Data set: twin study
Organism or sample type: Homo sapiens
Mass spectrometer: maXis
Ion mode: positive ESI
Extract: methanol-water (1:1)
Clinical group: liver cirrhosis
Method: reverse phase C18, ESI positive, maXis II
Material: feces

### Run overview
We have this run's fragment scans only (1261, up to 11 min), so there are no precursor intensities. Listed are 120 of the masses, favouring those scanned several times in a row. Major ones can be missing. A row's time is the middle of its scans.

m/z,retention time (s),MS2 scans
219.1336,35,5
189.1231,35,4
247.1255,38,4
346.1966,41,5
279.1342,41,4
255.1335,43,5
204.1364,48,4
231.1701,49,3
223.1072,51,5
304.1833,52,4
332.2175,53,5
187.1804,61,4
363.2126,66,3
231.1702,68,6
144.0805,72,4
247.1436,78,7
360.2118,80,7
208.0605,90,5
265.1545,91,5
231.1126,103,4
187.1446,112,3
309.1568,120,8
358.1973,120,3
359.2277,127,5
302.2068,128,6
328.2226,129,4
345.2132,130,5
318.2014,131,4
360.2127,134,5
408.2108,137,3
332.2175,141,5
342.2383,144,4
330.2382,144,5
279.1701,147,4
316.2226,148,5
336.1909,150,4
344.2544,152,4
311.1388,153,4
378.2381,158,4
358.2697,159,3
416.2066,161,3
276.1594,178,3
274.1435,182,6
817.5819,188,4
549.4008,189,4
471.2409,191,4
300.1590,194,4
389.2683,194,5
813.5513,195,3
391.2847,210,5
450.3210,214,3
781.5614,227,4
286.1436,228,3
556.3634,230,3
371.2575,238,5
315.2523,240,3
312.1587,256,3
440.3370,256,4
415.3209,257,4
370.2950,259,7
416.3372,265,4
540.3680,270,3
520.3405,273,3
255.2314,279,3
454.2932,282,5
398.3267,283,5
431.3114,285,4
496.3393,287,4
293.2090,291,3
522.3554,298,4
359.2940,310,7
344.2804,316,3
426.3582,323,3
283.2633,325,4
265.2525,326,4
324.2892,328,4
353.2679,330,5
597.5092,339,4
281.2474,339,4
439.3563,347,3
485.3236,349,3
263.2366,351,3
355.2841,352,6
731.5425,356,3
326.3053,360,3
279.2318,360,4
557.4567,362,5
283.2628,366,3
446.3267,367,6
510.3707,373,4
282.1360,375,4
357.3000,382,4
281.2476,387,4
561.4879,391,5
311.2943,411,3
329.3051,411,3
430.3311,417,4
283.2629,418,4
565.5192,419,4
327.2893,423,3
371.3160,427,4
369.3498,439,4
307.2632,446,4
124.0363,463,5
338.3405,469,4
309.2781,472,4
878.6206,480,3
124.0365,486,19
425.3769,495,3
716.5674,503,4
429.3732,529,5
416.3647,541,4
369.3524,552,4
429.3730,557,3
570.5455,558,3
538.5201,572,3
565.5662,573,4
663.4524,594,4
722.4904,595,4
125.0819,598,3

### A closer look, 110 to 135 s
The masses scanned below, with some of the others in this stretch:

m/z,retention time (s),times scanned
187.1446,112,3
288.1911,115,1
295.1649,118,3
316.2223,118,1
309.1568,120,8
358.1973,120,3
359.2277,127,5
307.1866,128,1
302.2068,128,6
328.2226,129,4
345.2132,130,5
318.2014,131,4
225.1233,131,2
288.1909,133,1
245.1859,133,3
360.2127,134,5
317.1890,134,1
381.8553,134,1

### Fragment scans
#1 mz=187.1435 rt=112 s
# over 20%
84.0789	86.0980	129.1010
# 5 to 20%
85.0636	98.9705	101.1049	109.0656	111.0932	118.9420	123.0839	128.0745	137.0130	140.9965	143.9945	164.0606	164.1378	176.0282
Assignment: Ion formula probably C9H19N2O2+. A better scan would help confirm this. Some main peaks are unassigned, so the spectrum may be mixed.

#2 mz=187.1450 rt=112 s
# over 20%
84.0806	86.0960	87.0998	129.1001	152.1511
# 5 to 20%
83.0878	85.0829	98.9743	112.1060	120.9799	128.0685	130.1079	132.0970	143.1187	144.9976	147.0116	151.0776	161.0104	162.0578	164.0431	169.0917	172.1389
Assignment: Ion formula probably C9H19N2O2+. A better scan would help confirm this. Some main peaks are unassigned, so the spectrum may be mixed.

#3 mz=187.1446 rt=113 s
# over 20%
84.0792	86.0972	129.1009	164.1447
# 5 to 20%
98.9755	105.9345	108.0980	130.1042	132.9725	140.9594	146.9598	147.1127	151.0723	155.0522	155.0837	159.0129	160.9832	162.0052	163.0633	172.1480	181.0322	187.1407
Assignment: Ion formula probably C9H19N2O2+. A better scan would help confirm this.

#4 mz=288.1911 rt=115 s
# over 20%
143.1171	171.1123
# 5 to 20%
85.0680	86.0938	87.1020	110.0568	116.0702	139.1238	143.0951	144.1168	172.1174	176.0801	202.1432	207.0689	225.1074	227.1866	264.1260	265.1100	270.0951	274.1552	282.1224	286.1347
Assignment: Fragments: 171.1123 C8H15N2O2+, 143.1171 C7H15N2O+. Ion formula probably C13H26N3O4+.

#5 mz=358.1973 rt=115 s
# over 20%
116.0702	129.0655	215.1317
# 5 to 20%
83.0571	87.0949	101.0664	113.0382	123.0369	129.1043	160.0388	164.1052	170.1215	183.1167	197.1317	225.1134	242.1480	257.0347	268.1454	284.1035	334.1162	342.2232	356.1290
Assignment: Fragments: 129.0655 C5H9N2O2+, 116.0702 C5H10NO2+. Ion formula probably C16H28N3O6+.
Ranked candidates for C16H27N3O6 [M+H]+: CC(NC(=O)OC(C)(C)C)C(=O)NC(C)C(=O)N1CCCC1C(=O)O, p=0.07; Glu-Ile-Pro, CCC(C)C(NC(=O)C(N)CCC(=O)O)C(=O)N1CCCC1C(=O)O, p=0.04; Glu-Leu-Pro, CC(C)CC(NC(=O)C(N)CCC(=O)O)C(=O)N1CCCC1C(=O)O, p=0.04; other, p=0.85

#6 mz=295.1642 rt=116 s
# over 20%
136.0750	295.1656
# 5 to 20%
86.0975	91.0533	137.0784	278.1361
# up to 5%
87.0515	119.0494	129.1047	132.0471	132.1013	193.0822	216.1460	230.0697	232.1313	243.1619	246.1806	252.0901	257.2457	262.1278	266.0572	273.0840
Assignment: [M+H]+ of C15H22N2O4; a weak lead is H-Tyr-Leu-OH, CC(C)CC(NC(=O)C(N)Cc1ccc(O)cc1)C(=O)O or something close to it. A better scan would help confirm this.

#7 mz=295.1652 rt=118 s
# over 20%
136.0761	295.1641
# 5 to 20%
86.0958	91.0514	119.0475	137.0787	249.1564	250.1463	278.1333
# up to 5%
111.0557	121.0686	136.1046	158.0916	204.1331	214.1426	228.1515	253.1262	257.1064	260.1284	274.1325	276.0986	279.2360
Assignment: Likely formula C15H22N2O4 ([M+H]+, ion C15H23N2O4+). A better scan would help confirm this.

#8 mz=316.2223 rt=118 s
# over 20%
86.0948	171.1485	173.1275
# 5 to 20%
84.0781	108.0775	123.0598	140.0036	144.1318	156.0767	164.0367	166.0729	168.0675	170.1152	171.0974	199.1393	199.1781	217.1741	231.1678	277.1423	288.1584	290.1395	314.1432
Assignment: Assigned ions: 173.1275 C8H17N2O2+, 171.1485 C9H19N2O+, 156.0767 C6H10N3O2+. Likely formula C15H29N3O4 ([M+H]+, ion C15H30N3O4+).
Ranked candidates for C15H29N3O4 [M+H]+: CC(C)C(N)C(=O)NC(C(=O)NC(C(=O)O)C(C)C)C(C)C, p=0.10; CCC(C)C(NC(=O)C(C)(C)N)C(=O)NC(C(=O)O)C(C)C (in silico), p=0.05; CCC(N)C(=O)NC(C(=O)NC(C(=O)O)C(C)C)C(C)CC (in silico), p=0.03; other, p=0.82

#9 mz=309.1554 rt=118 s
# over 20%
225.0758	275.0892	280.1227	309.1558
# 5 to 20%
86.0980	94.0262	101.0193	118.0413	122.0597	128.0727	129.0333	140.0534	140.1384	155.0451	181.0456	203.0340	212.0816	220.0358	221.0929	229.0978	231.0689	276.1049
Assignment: Small ions: 122.0597 C7H8NO+. No formula scored well. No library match.

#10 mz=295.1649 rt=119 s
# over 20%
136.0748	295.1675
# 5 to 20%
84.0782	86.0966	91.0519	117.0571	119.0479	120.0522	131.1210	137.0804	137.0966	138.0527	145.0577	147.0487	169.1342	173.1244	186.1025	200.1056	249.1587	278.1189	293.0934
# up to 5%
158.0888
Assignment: Likely formula C15H22N2O4 ([M+H]+, ion C15H23N2O4+). A better scan would help confirm this.

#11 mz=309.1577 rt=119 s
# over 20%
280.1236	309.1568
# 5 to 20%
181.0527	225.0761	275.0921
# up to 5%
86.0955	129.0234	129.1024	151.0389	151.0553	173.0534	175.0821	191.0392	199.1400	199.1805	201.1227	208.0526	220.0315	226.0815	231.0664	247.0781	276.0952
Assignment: Small ions: 129.1024 C6H13N2O+, 86.0955 C5H12N+. No formula scored well. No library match.

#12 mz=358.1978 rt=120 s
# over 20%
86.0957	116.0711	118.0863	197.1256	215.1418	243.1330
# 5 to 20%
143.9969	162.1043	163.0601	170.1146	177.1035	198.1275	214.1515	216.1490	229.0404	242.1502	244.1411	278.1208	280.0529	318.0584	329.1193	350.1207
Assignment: Likely formula C16H27N3O6 ([M+H]+, ion C16H28N3O6+).
Ranked candidates for C16H27N3O6 [M+H]+: Glu-Ile-Pro, CCC(C)C(NC(=O)C(N)CCC(=O)O)C(=O)N1CCCC1C(=O)O, p=0.11; Glu-Leu-Pro, CC(C)CC(NC(=O)C(N)CCC(=O)O)C(=O)N1CCCC1C(=O)O, p=0.09; Ile-Glu-Pro, CCC(C)C(N)C(=O)NC(CCC(=O)O)C(=O)N1CCCC1C(=O)O, p=0.07; Leu-Glu-Pro, CC(C)CC(N)C(=O)NC(CCC(=O)O)C(=O)N1CCCC1C(=O)O, p=0.06; other, p=0.67

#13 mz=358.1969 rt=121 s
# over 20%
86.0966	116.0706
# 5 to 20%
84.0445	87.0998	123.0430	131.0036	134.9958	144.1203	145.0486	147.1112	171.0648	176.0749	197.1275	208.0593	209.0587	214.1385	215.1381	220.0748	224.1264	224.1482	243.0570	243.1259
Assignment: Assigned ions: 116.0706 C5H10NO2+, 86.0966 C5H12N+. Likely formula C16H27N3O6 ([M+H]+, ion C16H28N3O6+).
Ranked candidates for C16H27N3O6 [M+H]+: Glu-Ile-Pro, CCC(C)C(NC(=O)C(N)CCC(=O)O)C(=O)N1CCCC1C(=O)O, p=0.15; Ile-Glu-Pro, CCC(C)C(N)C(=O)NC(CCC(=O)O)C(=O)N1CCCC1C(=O)O, p=0.14; Leu-Glu-Pro, CC(C)CC(N)C(=O)NC(CCC(=O)O)C(=O)N1CCCC1C(=O)O, p=0.07; other, p=0.64

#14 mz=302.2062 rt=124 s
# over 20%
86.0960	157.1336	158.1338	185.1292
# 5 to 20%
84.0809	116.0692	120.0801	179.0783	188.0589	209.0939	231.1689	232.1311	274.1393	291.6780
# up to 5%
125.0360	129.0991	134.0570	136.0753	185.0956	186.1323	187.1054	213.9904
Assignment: Likely formula C14H27N3O4 ([M+H]+, ion C14H28N3O4+). A better scan would help confirm this.
Ranked candidates for C14H27N3O4 [M+H]+: Ala-Ile-Val, CCC(C)C(NC(=O)C(C)N)C(=O)NC(C(=O)O)C(C)C, p=0.25; Ile-Ala-Val, CCC(C)C(N)C(=O)NC(C)C(=O)NC(C(=O)O)C(C)C, p=0.12; Leu-Ala-Val, CC(C)CC(N)C(=O)NC(C)C(=O)NC(C(=O)O)C(C)C, p=0.08; Ala-Leu-Val, CC(C)CC(NC(=O)C(C)N)C(=O)NC(C(=O)O)C(C)C, p=0.06; other, p=0.49

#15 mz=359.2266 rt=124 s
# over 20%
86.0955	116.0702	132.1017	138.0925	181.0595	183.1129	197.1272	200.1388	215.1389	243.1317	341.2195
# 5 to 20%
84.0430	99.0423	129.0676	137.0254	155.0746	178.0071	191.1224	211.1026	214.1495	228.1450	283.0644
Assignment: Likely formula C16H30N4O5 ([M+H]+, ion C16H31N4O5+). A better scan would help confirm this.

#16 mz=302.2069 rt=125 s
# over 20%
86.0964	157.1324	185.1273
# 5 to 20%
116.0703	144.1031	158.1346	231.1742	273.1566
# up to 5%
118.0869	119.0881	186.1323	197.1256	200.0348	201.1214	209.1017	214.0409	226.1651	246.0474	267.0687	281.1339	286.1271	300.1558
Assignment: Likely formula C14H27N3O4 ([M+H]+, ion C14H28N3O4+). A better scan would help confirm this.
Ranked candidates for C14H27N3O4 [M+H]+: Ala-Ile-Val, CCC(C)C(NC(=O)C(C)N)C(=O)NC(C(=O)O)C(C)C, p=0.28; Ile-Ala-Val, CCC(C)C(N)C(=O)NC(C)C(=O)NC(C(=O)O)C(C)C, p=0.14; Leu-Ala-Val, CC(C)CC(N)C(=O)NC(C)C(=O)NC(C(=O)O)C(C)C, p=0.09; Ala-Leu-Val, CC(C)CC(NC(=O)C(C)N)C(=O)NC(C(=O)O)C(C)C, p=0.07; other, p=0.42

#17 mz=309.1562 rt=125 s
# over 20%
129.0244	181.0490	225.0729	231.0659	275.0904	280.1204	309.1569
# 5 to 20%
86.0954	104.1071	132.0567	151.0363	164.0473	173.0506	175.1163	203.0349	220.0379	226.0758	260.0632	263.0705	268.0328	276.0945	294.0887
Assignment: Small ions: 104.1071 C5H14NO+, 86.0954 C5H12N+. No formula scored well. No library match.

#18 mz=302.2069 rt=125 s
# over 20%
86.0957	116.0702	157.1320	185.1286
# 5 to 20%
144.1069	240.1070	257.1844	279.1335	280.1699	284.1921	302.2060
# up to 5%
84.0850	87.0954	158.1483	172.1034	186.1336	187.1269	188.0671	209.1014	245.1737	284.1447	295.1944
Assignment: Likely formula C14H27N3O4 ([M+H]+, ion C14H28N3O4+). A better scan would help confirm this.
Ranked candidates for C14H27N3O4 [M+H]+: Ala-Ile-Val, CCC(C)C(NC(=O)C(C)N)C(=O)NC(C(=O)O)C(C)C, p=0.28; Ile-Ala-Val, CCC(C)C(N)C(=O)NC(C)C(=O)NC(C(=O)O)C(C)C, p=0.14; Leu-Ala-Val, CC(C)CC(N)C(=O)NC(C)C(=O)NC(C(=O)O)C(C)C, p=0.09; Ala-Leu-Val, CC(C)CC(NC(=O)C(C)N)C(=O)NC(C(=O)O)C(C)C, p=0.07; other, p=0.42

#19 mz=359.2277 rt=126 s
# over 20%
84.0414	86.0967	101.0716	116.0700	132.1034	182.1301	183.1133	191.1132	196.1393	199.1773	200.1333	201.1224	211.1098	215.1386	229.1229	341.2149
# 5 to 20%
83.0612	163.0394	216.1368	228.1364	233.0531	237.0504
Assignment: Likely formula C16H30N4O5 ([M+H]+, ion C16H31N4O5+). A better scan would help confirm this.

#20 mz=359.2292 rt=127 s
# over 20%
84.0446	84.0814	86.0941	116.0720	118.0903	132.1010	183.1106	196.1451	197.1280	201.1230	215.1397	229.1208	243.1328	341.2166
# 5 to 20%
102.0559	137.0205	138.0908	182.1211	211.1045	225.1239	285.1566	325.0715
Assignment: The ion is C16H31N4O5+. A better scan would help confirm this.

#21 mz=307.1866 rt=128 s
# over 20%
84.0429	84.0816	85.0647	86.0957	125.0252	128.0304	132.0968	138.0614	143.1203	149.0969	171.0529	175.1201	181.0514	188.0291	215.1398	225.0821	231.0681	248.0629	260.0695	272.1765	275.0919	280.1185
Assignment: Small ions: 86.0957 C5H12N+, 85.0647 C5H9O+. No formula scored well. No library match.

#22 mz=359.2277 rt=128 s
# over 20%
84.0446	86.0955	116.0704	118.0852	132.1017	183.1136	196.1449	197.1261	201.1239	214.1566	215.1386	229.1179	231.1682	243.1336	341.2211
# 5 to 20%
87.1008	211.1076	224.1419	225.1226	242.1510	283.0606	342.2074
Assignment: Peaks explained: 243.1336 C11H19N2O4+, 229.1179 C10H17N2O4+, 132.1017 C6H14NO2+, 118.0852 C5H12NO2+, 116.0704 C5H10NO2+, 86.0955 C5H12N+. Likely formula C16H30N4O5 ([M+H]+, ion C16H31N4O5+).

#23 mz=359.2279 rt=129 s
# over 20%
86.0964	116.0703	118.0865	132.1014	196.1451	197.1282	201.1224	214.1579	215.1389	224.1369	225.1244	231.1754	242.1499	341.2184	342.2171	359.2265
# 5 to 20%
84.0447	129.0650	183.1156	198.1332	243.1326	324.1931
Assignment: Assigned ions: 341.2184 C16H29N4O4+, 215.1389 C10H19N2O3+, 214.1579 C15H20N+, 197.1282 C10H17N2O2+, 118.0865 C5H12NO2+, 116.0703 C5H10NO2+. Ion formula probably C16H31N4O5+.

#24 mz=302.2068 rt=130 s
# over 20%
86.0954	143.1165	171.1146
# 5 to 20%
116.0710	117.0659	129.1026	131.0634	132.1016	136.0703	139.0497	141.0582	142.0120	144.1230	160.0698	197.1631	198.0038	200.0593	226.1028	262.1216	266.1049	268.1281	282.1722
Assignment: Likely formula C14H27N3O4 ([M+H]+, ion C14H28N3O4+). A better scan would help confirm this.
Ranked candidates for C14H27N3O4 [M+H]+: Ala-Ile-Val, CCC(C)C(NC(=O)C(C)N)C(=O)NC(C(=O)O)C(C)C, p=0.31; Ile-Ala-Val, CCC(C)C(N)C(=O)NC(C)C(=O)NC(C(=O)O)C(C)C, p=0.09; Ala-Leu-Val, CC(C)CC(NC(=O)C(C)N)C(=O)NC(C(=O)O)C(C)C, p=0.06; Leu-Ala-Val, CC(C)CC(N)C(=O)NC(C)C(=O)NC(C(=O)O)C(C)C, p=0.05; other, p=0.49

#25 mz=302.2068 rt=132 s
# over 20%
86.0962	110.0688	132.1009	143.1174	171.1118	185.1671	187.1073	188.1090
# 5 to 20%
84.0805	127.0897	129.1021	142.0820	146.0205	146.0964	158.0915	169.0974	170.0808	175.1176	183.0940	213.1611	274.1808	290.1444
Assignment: Ion formula probably C14H28N3O4+.
Ranked candidates for C14H27N3O4 [M+H]+: Gly-Ile-Ile, CCC(C)C(NC(=O)C(NC(=O)CN)C(C)CC)C(=O)O, p=0.15; Gly-Ile-Leu, CCC(C)C(NC(=O)CN)C(=O)NC(CC(C)C)C(=O)O, p=0.07; Gly-Leu-Ile, CCC(C)C(NC(=O)C(CC(C)C)NC(=O)CN)C(=O)O, p=0.07; Gly-Leu-Leu, CC(C)CC(NC(=O)C(CC(C)C)NC(=O)CN)C(=O)O, p=0.04; CC(C)CC(N)C(=O)NCC(=O)NC(CC(C)C)C(=O)O, p=0.03; other, p=0.64

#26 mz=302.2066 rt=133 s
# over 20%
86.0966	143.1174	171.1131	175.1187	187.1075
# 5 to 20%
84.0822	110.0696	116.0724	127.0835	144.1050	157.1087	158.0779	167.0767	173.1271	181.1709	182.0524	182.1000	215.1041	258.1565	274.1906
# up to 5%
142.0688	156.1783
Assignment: Peaks explained: 187.1075 C8H15N2O3+, 173.1271 C8H17N2O2+, 171.1131 C8H15N2O2+, 143.1174 C7H15N2O+, 86.0966 C5H12N+. Ion formula probably C14H28N3O4+.
Ranked candidates for C14H27N3O4 [M+H]+: Val-Ala-Ile, CCC(C)C(NC(=O)C(C)NC(=O)C(N)C(C)C)C(=O)O, p=0.15; Gly-Ile-Ile, CCC(C)C(NC(=O)C(NC(=O)CN)C(C)CC)C(=O)O, p=0.07; Gly-Leu-Ile, CCC(C)C(NC(=O)C(CC(C)C)NC(=O)CN)C(=O)O, p=0.07; Gly-Ile-Leu, CCC(C)C(NC(=O)CN)C(=O)NC(CC(C)C)C(=O)O, p=0.05; Gly-Leu-Leu, CC(C)CC(NC(=O)C(CC(C)C)NC(=O)CN)C(=O)O, p=0.05; other, p=0.61

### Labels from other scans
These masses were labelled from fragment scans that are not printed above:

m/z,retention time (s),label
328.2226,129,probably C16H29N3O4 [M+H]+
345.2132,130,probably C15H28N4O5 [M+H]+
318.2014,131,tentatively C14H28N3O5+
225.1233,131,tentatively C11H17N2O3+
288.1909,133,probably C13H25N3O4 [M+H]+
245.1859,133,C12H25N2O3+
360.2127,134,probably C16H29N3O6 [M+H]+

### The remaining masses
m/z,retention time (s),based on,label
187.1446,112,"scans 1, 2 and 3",tentatively C9H19N2O2+ (the spectrum may be mixed)
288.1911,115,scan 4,tentatively C13H26N3O4+
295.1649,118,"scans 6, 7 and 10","tentatively H-Tyr-Leu-OH or an isomer, C15H22N2O4 [M+H]+"
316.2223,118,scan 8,probably C15H29N3O4 [M+H]+
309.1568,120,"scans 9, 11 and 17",unlabelled
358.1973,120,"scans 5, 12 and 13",probably C16H27N3O6 [M+H]+
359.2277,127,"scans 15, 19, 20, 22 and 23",probably C16H30N4O5 [M+H]+
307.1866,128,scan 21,unlabelled
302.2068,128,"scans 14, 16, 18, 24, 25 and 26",probably C14H27N3O4 [M+H]+
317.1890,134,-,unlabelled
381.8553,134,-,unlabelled